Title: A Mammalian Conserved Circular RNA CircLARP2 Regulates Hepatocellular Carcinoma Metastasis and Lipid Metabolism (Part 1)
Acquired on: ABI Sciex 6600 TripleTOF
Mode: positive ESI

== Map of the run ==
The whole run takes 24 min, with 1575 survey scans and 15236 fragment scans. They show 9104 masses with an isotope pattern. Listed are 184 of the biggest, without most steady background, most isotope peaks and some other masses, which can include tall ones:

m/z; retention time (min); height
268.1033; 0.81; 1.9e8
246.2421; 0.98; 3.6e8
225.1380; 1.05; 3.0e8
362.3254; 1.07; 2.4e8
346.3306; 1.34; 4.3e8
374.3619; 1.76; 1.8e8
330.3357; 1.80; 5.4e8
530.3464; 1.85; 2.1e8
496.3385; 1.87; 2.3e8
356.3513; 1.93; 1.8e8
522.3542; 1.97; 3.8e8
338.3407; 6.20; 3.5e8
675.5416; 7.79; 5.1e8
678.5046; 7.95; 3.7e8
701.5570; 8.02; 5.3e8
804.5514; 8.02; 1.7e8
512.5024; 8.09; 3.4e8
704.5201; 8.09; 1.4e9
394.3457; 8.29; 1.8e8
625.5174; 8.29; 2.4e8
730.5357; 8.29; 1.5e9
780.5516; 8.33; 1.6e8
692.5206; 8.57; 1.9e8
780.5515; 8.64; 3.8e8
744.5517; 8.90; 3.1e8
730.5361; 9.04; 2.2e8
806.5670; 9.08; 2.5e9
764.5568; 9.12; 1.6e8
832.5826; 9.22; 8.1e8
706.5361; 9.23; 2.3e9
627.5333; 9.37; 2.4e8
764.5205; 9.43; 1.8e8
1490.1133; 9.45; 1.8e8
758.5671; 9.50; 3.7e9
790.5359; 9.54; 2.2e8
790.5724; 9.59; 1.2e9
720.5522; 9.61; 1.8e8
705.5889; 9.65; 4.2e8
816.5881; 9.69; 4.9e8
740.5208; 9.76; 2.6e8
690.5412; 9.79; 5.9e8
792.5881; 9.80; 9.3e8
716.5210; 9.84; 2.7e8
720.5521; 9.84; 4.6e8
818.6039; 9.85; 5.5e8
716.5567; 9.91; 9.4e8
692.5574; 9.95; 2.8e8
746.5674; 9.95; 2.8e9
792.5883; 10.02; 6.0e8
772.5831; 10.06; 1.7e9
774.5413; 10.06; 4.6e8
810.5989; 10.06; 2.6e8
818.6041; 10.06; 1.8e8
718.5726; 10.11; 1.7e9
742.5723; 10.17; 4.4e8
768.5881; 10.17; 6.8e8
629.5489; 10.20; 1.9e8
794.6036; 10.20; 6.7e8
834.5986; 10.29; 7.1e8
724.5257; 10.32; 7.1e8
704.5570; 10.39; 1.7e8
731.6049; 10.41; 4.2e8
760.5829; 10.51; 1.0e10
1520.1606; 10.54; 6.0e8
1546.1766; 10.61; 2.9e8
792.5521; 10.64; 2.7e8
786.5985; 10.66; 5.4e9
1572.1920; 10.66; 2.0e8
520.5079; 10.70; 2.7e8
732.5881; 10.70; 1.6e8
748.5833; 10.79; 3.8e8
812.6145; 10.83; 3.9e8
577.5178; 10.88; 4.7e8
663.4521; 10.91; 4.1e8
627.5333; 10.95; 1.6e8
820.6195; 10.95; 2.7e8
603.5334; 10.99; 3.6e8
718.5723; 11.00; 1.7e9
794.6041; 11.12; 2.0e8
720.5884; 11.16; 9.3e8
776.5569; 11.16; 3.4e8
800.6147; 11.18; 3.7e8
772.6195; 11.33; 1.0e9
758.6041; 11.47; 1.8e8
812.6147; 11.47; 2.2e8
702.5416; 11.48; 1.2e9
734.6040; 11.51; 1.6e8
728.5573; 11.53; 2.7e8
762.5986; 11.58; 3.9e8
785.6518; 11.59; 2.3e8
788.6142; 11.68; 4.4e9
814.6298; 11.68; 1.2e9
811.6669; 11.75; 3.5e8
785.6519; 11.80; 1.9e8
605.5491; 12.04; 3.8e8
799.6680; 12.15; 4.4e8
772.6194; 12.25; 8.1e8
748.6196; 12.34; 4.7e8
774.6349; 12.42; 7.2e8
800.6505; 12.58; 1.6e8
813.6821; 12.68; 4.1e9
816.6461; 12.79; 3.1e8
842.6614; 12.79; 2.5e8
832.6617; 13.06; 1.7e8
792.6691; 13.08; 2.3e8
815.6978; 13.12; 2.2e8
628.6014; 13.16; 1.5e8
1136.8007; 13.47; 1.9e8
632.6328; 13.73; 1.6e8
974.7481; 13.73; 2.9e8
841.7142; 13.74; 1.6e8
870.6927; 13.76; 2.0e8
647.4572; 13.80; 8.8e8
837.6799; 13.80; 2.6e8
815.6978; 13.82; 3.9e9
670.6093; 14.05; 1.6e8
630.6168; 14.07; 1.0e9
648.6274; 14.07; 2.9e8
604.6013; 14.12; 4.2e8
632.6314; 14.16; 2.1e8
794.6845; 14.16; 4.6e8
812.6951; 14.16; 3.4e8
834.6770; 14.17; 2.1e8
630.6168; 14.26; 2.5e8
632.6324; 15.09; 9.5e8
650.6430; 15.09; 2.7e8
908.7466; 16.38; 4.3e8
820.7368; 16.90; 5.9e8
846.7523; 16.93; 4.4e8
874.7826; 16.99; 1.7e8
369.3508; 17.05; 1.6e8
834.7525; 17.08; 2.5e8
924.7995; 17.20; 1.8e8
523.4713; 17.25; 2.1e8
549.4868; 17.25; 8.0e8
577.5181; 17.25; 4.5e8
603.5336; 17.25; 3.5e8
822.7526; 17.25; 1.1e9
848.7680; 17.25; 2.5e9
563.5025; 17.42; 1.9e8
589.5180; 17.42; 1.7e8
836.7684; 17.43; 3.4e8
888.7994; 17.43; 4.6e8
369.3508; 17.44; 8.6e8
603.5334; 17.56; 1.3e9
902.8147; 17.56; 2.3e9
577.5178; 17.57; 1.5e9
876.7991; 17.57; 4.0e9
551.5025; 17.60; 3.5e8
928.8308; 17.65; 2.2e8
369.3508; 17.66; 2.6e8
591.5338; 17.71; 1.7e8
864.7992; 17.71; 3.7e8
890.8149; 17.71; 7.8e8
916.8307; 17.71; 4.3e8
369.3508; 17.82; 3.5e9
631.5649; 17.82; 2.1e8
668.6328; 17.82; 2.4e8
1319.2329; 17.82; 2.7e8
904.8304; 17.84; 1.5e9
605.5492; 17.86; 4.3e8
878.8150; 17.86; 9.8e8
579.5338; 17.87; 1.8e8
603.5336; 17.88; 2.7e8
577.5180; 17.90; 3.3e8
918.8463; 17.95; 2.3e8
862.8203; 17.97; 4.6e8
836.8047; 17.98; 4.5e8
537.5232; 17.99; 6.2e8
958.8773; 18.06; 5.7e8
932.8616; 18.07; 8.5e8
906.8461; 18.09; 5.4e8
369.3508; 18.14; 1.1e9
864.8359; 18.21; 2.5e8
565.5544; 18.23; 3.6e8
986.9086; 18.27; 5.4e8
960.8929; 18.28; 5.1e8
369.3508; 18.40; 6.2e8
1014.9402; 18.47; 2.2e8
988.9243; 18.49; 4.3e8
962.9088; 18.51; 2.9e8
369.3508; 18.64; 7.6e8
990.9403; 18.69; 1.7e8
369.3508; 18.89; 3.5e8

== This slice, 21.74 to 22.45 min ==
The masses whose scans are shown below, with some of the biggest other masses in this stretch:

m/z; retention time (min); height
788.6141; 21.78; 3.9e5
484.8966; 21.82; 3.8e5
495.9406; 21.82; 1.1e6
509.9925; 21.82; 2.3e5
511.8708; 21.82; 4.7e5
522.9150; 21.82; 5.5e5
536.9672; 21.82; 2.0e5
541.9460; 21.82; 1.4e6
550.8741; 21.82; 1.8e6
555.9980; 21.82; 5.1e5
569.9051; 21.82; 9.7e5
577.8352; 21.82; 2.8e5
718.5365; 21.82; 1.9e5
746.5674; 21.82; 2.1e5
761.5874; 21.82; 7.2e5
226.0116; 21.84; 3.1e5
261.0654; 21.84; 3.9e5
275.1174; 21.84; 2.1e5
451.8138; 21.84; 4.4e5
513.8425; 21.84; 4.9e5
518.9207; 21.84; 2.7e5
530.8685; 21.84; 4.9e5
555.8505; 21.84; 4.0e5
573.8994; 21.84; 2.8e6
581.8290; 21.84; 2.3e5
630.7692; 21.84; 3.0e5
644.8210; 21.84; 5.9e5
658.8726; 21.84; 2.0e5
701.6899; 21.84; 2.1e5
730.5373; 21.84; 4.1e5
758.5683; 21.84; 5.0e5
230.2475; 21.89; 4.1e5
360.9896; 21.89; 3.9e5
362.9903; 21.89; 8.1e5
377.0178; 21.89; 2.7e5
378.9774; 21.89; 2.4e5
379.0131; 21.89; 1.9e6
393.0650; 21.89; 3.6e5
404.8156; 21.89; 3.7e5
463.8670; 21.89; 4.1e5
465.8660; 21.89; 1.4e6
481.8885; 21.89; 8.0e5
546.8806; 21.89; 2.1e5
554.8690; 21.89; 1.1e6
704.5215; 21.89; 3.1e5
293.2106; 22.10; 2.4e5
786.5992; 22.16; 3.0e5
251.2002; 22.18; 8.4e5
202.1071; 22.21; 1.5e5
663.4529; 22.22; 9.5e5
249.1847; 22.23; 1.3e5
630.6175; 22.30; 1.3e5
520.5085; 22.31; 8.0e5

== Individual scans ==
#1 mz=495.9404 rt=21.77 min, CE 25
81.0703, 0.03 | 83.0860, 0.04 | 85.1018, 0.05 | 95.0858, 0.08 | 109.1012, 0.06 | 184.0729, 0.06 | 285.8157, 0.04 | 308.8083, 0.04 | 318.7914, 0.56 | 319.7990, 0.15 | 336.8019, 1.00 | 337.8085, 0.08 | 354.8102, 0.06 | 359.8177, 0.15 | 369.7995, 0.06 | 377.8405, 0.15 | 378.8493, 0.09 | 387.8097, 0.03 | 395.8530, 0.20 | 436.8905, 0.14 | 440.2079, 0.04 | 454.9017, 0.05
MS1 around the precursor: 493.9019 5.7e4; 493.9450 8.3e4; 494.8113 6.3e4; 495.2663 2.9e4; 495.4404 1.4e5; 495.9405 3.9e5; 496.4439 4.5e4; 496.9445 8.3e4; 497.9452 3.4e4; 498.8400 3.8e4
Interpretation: Likely inorganic or metal-containing ion.

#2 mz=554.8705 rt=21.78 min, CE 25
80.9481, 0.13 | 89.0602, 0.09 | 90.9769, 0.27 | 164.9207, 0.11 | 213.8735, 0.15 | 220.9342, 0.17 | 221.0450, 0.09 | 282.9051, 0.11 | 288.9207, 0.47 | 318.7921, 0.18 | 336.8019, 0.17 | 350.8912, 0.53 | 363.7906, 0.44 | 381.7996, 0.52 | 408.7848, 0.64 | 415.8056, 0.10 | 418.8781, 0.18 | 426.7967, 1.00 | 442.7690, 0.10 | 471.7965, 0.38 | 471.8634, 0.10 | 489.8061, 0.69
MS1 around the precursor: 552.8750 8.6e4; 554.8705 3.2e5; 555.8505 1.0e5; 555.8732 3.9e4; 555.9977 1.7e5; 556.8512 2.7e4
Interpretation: Likely inorganic or metal-containing ion.

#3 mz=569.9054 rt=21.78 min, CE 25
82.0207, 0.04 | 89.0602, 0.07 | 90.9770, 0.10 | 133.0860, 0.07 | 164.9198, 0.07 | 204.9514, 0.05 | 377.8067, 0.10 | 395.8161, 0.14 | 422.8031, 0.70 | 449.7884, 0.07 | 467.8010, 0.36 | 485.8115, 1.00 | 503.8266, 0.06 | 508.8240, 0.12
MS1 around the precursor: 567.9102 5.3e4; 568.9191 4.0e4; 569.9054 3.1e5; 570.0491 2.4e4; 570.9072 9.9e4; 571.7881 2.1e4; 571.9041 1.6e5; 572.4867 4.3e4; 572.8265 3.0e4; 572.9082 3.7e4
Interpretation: Likely inorganic or metal-containing ion.

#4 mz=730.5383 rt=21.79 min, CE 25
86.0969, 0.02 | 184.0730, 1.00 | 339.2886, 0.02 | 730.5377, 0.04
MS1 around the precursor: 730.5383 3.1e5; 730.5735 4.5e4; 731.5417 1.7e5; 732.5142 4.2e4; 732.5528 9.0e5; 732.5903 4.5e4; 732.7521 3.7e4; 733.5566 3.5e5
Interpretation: [M+H]+ of PC 32:2, C40H76NO8P (rule-based lipid annotation). Sum composition; the individual chains are not resolved.
Peak assignments: m/z 184.0730 C5H15NO4P+; m/z 730.5377 C40H77NO8P+ precursor

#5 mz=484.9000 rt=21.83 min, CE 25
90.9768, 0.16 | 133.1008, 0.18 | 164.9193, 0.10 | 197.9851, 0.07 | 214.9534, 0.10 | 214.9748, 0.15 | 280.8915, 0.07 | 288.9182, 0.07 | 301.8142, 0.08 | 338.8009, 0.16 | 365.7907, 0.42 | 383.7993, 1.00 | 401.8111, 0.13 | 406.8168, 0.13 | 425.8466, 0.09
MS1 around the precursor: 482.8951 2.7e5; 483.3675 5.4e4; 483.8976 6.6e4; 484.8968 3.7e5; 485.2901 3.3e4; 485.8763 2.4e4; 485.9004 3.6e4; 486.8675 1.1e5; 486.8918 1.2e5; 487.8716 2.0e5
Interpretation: Likely inorganic or metal-containing ion.

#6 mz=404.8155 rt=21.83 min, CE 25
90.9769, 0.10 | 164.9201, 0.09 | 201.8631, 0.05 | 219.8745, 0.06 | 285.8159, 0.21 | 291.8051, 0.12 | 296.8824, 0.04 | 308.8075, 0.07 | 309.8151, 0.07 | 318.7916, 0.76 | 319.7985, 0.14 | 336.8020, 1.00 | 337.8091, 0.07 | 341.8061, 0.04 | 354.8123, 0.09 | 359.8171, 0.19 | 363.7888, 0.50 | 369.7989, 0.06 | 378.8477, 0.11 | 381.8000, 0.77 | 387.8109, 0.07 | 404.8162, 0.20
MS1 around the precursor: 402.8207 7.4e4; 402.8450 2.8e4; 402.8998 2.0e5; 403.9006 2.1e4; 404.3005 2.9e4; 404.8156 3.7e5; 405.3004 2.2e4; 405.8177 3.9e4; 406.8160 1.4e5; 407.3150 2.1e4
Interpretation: Likely inorganic or metal-containing ion.

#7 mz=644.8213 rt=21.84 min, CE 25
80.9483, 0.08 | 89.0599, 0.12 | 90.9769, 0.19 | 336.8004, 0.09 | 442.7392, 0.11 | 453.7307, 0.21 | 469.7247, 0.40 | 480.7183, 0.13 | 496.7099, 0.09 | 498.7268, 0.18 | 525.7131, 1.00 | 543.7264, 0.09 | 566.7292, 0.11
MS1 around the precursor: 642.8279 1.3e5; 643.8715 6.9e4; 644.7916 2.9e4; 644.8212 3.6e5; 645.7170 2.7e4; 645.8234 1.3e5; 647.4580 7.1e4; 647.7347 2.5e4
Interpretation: Likely inorganic or metal-containing ion.

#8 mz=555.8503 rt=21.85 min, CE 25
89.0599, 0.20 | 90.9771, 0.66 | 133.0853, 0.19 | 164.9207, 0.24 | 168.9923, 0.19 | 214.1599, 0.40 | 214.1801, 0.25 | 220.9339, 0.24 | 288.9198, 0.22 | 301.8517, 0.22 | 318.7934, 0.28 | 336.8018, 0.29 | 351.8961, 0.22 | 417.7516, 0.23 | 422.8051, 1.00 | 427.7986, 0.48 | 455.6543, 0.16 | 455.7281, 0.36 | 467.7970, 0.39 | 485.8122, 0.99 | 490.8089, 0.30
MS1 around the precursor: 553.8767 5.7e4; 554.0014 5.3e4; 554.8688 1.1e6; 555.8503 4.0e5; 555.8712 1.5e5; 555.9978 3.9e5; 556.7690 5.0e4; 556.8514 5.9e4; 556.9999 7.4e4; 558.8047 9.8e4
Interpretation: Likely inorganic or metal-containing ion. The spectrum may be mixed.

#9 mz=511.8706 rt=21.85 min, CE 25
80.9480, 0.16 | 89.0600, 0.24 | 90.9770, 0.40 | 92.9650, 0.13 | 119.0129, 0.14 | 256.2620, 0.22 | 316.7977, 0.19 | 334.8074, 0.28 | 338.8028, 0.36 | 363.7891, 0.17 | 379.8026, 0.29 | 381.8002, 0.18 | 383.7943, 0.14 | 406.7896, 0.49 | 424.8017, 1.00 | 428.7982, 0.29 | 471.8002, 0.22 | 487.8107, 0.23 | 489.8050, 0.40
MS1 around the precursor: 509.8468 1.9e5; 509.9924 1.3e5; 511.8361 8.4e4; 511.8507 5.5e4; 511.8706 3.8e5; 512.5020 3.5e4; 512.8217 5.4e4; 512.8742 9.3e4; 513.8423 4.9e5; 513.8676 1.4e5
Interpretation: Likely inorganic or metal-containing ion.

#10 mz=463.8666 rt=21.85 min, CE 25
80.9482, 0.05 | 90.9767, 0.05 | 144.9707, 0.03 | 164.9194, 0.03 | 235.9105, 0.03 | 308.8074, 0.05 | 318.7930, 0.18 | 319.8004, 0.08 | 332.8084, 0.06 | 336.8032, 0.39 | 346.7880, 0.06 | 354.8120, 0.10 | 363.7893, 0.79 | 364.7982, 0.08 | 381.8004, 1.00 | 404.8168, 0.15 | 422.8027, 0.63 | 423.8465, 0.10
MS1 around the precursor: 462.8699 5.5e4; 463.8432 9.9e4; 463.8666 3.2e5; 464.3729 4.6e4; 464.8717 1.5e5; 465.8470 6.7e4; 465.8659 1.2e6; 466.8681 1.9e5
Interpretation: Likely inorganic or metal-containing ion.

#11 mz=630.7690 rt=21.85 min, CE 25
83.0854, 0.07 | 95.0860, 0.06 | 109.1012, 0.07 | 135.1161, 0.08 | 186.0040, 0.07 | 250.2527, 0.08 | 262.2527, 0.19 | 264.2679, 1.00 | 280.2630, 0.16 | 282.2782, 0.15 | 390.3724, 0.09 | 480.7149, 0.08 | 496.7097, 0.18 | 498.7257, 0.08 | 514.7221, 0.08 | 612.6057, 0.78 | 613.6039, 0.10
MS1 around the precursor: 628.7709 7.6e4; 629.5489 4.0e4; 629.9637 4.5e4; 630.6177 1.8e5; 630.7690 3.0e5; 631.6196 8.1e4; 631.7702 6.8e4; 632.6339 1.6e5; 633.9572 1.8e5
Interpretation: Small ions: 109.1012 C8H13+, 95.0860 C7H11+, 83.0854 C6H11+. No formula scored well. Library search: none.

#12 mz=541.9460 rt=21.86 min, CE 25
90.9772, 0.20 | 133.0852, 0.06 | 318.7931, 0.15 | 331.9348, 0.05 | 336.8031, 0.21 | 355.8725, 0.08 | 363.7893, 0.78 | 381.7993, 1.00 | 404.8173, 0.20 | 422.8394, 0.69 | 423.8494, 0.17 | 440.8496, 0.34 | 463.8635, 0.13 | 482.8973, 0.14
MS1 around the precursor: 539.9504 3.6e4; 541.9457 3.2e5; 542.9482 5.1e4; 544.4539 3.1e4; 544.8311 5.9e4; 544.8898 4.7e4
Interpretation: Likely inorganic or metal-containing ion.

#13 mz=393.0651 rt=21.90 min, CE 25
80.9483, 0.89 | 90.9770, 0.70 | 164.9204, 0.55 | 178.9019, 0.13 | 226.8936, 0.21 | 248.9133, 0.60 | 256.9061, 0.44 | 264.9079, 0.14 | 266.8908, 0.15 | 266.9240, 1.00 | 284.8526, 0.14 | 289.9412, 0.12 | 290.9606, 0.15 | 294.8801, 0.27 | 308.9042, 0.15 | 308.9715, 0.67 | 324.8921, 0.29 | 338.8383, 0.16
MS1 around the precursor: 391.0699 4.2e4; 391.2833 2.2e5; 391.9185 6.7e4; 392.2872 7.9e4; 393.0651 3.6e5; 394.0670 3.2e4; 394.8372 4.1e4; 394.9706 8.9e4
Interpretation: Likely inorganic or metal-containing ion.

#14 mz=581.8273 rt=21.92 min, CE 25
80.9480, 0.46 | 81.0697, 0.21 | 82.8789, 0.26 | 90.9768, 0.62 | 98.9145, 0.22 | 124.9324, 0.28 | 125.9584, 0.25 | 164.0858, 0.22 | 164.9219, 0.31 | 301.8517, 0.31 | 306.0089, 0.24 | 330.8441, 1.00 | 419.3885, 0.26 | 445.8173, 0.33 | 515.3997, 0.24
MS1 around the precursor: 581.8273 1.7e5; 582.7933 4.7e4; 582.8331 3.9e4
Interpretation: Likely inorganic or metal-containing ion.

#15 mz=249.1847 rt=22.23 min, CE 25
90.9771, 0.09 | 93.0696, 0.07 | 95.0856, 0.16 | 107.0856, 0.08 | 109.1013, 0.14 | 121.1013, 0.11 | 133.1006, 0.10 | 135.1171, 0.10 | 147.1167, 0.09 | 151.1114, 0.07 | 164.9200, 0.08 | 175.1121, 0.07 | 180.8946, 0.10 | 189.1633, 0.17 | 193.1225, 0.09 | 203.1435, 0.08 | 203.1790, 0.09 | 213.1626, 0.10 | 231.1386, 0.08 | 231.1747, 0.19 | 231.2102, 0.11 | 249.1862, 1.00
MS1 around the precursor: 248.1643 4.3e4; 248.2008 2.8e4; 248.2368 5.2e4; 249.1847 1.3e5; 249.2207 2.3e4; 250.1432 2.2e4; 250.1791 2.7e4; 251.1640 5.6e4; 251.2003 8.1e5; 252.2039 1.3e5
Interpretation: The ion is C16H25O2+.
Peak assignments: m/z 93.0696 C7H9+; m/z 95.0856 C7H11+; m/z 107.0856 C8H11+; m/z 109.1013 C8H13+; m/z 121.1013 C9H13+; m/z 133.1006 C10H13+; m/z 135.1171 C10H15+; m/z 147.1167 C11H15+; m/z 151.1114 C10H15O+ (loss of C6H10O); m/z 175.1121 C12H15O+ (loss of C4H10O); m/z 189.1633 C14H21+ (loss of C2H4O2); m/z 193.1225 C12H17O2+ (loss of C4H8); m/z 203.1435 C14H19O+ (loss of C2H6O); m/z 203.1790 C15H23+ (loss of CH2O2); m/z 231.1747 C16H23O+ (loss of H2O); m/z 249.1862 C16H25O2+ precursor

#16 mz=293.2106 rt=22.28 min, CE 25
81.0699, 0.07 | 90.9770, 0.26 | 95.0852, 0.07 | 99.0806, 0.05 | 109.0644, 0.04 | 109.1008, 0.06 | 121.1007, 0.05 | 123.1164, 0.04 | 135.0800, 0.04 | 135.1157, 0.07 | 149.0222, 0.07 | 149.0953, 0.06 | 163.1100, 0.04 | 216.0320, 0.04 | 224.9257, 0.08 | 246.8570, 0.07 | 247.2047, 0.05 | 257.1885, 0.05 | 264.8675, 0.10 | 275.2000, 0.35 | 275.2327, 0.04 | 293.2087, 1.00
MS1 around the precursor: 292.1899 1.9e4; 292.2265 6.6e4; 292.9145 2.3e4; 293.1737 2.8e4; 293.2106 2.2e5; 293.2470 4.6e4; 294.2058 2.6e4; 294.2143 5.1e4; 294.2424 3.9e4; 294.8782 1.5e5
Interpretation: Neutral losses: H2O to 275.2000. Small ions: 109.1008 C8H13+, 99.0806 C6H11O+, 95.0852 C7H11+, 81.0699 C6H9+. No formula scored well. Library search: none.

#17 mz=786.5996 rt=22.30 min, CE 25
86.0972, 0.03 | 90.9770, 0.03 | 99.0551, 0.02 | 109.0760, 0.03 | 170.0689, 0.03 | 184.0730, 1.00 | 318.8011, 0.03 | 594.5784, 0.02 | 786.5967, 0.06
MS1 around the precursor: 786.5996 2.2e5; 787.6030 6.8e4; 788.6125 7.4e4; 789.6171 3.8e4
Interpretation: [M+H]+ of PC 36:2, C44H84NO8P (rule-based lipid annotation).
Peak assignments: m/z 184.0730 C5H15NO4P+; m/z 786.5967 C44H85NO8P+ precursor

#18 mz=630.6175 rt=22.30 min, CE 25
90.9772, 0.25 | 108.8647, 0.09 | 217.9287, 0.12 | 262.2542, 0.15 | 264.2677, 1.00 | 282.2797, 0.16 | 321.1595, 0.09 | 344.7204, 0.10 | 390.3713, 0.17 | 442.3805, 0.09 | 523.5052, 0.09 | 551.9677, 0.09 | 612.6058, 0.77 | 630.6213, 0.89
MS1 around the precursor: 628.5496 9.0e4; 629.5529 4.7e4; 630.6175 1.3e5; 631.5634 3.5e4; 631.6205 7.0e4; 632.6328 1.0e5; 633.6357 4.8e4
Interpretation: The fragments point to ceramide: Cer 18:1;O2/24:1, C42H81NO3, [M+H-H2O]+. Double-bond positions are not determined.
Peak assignments: m/z 282.2797 C18H36NO+; m/z 630.6213 C42H80NO2+ precursor

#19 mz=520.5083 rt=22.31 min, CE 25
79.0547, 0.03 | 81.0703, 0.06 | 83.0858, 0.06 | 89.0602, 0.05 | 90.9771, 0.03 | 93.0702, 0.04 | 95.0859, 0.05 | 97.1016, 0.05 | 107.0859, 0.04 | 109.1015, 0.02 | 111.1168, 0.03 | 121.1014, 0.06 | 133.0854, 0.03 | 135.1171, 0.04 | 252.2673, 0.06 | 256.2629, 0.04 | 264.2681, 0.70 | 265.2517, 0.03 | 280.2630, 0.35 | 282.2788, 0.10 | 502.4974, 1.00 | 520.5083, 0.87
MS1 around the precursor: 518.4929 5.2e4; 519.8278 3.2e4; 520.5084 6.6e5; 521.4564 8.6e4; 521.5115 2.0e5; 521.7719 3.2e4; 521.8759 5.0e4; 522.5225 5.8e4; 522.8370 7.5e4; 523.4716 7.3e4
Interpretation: Level 3: Cer 18:1;O2/16:0 | C34H67NO3 | [M+H-H2O]+. Double-bond positions are not determined.
Peak assignments: m/z 81.0703 C6H9+; m/z 83.0858 C6H11+; m/z 93.0702 C7H9+; m/z 95.0859 C7H11+; m/z 97.1016 C7H13+; m/z 121.1014 C9H13+; m/z 135.1171 C10H15+; m/z 256.2629 C16H34NO+; m/z 264.2681 C18H34N+; m/z 280.2630 C18H34NO+; m/z 282.2788 C18H36NO+; m/z 502.4974 C34H64NO+ (loss of H2O); m/z 520.5083 C34H66NO2+ precursor

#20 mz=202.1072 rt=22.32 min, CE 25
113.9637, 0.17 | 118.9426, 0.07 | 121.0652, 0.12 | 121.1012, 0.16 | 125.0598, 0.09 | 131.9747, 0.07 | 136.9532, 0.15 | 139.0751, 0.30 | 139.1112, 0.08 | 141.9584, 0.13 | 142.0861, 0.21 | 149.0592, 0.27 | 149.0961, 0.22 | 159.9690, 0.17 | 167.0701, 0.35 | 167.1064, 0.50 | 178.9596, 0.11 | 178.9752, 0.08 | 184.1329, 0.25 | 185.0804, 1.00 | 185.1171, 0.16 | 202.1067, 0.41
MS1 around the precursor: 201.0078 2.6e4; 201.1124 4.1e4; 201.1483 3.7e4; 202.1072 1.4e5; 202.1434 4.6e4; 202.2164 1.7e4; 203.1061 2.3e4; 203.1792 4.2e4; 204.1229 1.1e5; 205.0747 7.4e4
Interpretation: The ion is C9H16NO4+.
Peak assignments: m/z 121.0652 C8H9O+; m/z 125.0598 C7H9O2+ (loss of C2H7NO2); m/z 139.0751 C8H11O2+ (loss of CH5NO2); m/z 149.0592 C9H9O2+ (loss of 2 H2O + NH3); m/z 167.0701 C9H11O3+ (loss of H2O + NH3); m/z 185.0804 C9H13O4+ (loss of NH3); m/z 202.1067 C9H16NO4+ precursor

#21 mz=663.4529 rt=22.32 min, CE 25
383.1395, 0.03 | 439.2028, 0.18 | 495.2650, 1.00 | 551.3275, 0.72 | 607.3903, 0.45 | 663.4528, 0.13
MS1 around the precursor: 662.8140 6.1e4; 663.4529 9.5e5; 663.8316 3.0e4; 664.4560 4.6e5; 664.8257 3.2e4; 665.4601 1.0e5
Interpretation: C42H63O4P, seen as [M+H]+. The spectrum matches Tris(2,4-di-tert-butylphenyl)phosphate, CC(C)(C)c1ccc(OP(=O)(Oc2ccc(C(C)(C)C)cc2C(C)(C)C)Oc2ccc(C(C)(C)C)cc2C(C)(C)C)c(C(C)(C)C)c1 (MSI level 2). Stereochemistry is not determined. (Organic acids and derivatives / Organic phosphoric acids and derivatives).
Peak assignments: m/z 439.2028 C26H32O4P+; m/z 495.2650 C30H40O4P+; m/z 551.3275 C34H48O4P+; m/z 607.3903 C38H56O4P+ (loss of C4H8); m/z 663.4528 C42H64O4P+ precursor

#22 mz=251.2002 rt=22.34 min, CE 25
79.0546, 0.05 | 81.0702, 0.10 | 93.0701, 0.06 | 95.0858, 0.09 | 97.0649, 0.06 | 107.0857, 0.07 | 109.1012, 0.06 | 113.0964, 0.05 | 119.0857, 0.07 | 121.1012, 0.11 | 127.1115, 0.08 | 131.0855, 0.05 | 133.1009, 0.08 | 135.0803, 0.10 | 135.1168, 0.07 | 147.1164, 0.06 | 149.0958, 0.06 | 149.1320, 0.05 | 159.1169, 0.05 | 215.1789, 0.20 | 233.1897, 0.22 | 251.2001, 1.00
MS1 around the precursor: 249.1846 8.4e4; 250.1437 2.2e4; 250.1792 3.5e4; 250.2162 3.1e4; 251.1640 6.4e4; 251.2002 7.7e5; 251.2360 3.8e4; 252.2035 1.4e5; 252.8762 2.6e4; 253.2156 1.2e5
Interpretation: The ion is C16H27O2+.
Peak assignments: m/z 79.0546 C6H7+; m/z 81.0702 C6H9+; m/z 93.0701 C7H9+; m/z 95.0858 C7H11+; m/z 97.0649 C6H9O+; m/z 107.0857 C8H11+; m/z 109.1012 C8H13+; m/z 113.0964 C7H13O+; m/z 119.0857 C9H11+; m/z 121.1012 C9H13+; m/z 127.1115 C8H15O+; m/z 131.0855 C10H11+; m/z 133.1009 C10H13+; m/z 135.0803 C9H11O+; m/z 135.1168 C10H15+; m/z 147.1164 C11H15+; m/z 149.0958 C10H13O+; m/z 149.1320 C11H17+; m/z 215.1789 C16H23+ (loss of 2 H2O); m/z 233.1897 C16H25O+ (loss of H2O); m/z 251.2001 C16H27O2+ precursor

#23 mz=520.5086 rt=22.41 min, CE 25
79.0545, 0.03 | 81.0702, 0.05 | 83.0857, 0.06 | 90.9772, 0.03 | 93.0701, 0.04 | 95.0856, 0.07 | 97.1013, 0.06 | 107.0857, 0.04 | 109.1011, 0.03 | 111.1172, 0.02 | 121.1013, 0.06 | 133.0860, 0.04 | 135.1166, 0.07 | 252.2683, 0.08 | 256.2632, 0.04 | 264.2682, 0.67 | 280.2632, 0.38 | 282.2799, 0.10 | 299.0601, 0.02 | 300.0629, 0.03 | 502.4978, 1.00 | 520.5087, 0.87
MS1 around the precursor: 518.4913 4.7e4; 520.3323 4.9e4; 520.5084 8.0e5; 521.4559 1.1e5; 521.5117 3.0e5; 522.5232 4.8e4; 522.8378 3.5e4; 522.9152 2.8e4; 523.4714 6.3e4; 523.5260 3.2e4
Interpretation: Level 3: Cer 18:1;O2/16:0 | C34H67NO3 | [M+H-H2O]+. Double-bond positions are not determined.
Peak assignments: m/z 81.0702 C6H9+; m/z 83.0857 C6H11+; m/z 93.0701 C7H9+; m/z 95.0856 C7H11+; m/z 97.1013 C7H13+; m/z 121.1013 C9H13+; m/z 135.1166 C10H15+; m/z 252.2683 C17H34N+; m/z 256.2632 C16H34NO+; m/z 264.2682 C18H34N+; m/z 280.2632 C18H34NO+; m/z 282.2799 C18H36NO+; m/z 502.4978 C34H64NO+ (loss of H2O); m/z 520.5087 C34H66NO2+ precursor

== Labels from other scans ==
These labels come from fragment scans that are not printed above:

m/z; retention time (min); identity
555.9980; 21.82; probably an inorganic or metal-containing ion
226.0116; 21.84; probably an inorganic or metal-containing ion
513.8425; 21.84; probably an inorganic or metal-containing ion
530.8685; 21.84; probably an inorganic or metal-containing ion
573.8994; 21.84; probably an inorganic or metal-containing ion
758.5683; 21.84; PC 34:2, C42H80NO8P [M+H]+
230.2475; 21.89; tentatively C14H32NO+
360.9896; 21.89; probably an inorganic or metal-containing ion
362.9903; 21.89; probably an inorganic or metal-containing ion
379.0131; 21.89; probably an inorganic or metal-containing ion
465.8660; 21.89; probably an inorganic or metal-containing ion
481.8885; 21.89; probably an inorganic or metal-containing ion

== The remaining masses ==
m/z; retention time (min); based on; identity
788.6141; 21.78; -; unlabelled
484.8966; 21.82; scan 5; probably an inorganic or metal-containing ion
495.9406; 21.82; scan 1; probably an inorganic or metal-containing ion
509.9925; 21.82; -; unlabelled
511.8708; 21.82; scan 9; probably an inorganic or metal-containing ion
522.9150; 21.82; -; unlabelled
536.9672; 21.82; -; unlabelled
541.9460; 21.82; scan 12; probably an inorganic or metal-containing ion
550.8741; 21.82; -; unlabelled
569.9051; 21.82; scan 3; probably an inorganic or metal-containing ion
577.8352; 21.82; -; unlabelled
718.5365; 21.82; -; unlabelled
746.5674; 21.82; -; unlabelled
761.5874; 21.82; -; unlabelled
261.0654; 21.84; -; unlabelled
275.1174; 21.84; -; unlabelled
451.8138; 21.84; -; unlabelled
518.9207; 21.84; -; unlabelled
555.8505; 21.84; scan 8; probably an inorganic or metal-containing ion
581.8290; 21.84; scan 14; probably an inorganic or metal-containing ion
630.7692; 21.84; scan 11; unlabelled
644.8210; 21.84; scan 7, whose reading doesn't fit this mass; unlabelled
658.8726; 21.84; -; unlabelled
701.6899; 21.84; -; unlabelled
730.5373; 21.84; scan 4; PC 32:2, C40H76NO8P [M+H]+
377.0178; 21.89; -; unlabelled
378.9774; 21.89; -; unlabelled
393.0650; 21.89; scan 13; probably an inorganic or metal-containing ion
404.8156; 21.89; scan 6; probably an inorganic or metal-containing ion
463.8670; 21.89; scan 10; probably an inorganic or metal-containing ion
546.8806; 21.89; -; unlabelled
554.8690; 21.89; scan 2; probably an inorganic or metal-containing ion
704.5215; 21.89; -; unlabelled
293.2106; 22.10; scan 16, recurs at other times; unlabelled (perhaps background, or a peak's tail)
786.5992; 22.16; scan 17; PC 36:2, C44H84NO8P [M+H]+
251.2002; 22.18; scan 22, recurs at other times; C16H27O2+ (perhaps background, or a peak's tail)
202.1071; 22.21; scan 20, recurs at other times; C9H16NO4+ (perhaps background, or a peak's tail)
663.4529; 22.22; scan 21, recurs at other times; putatively Tris(2,4-di-tert-butylphenyl)phosphate, C42H63O4P [M+H]+, usually a lab contaminant (perhaps background, or a peak's tail)
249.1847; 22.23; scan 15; C16H25O2+
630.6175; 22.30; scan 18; Cer 18:1;O2/24:1, C42H81NO3 [M+H-H2O]+
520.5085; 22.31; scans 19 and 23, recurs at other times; Cer 18:1;O2/16:0, C34H67NO3 [M+H-H2O]+ (perhaps background, or a peak's tail)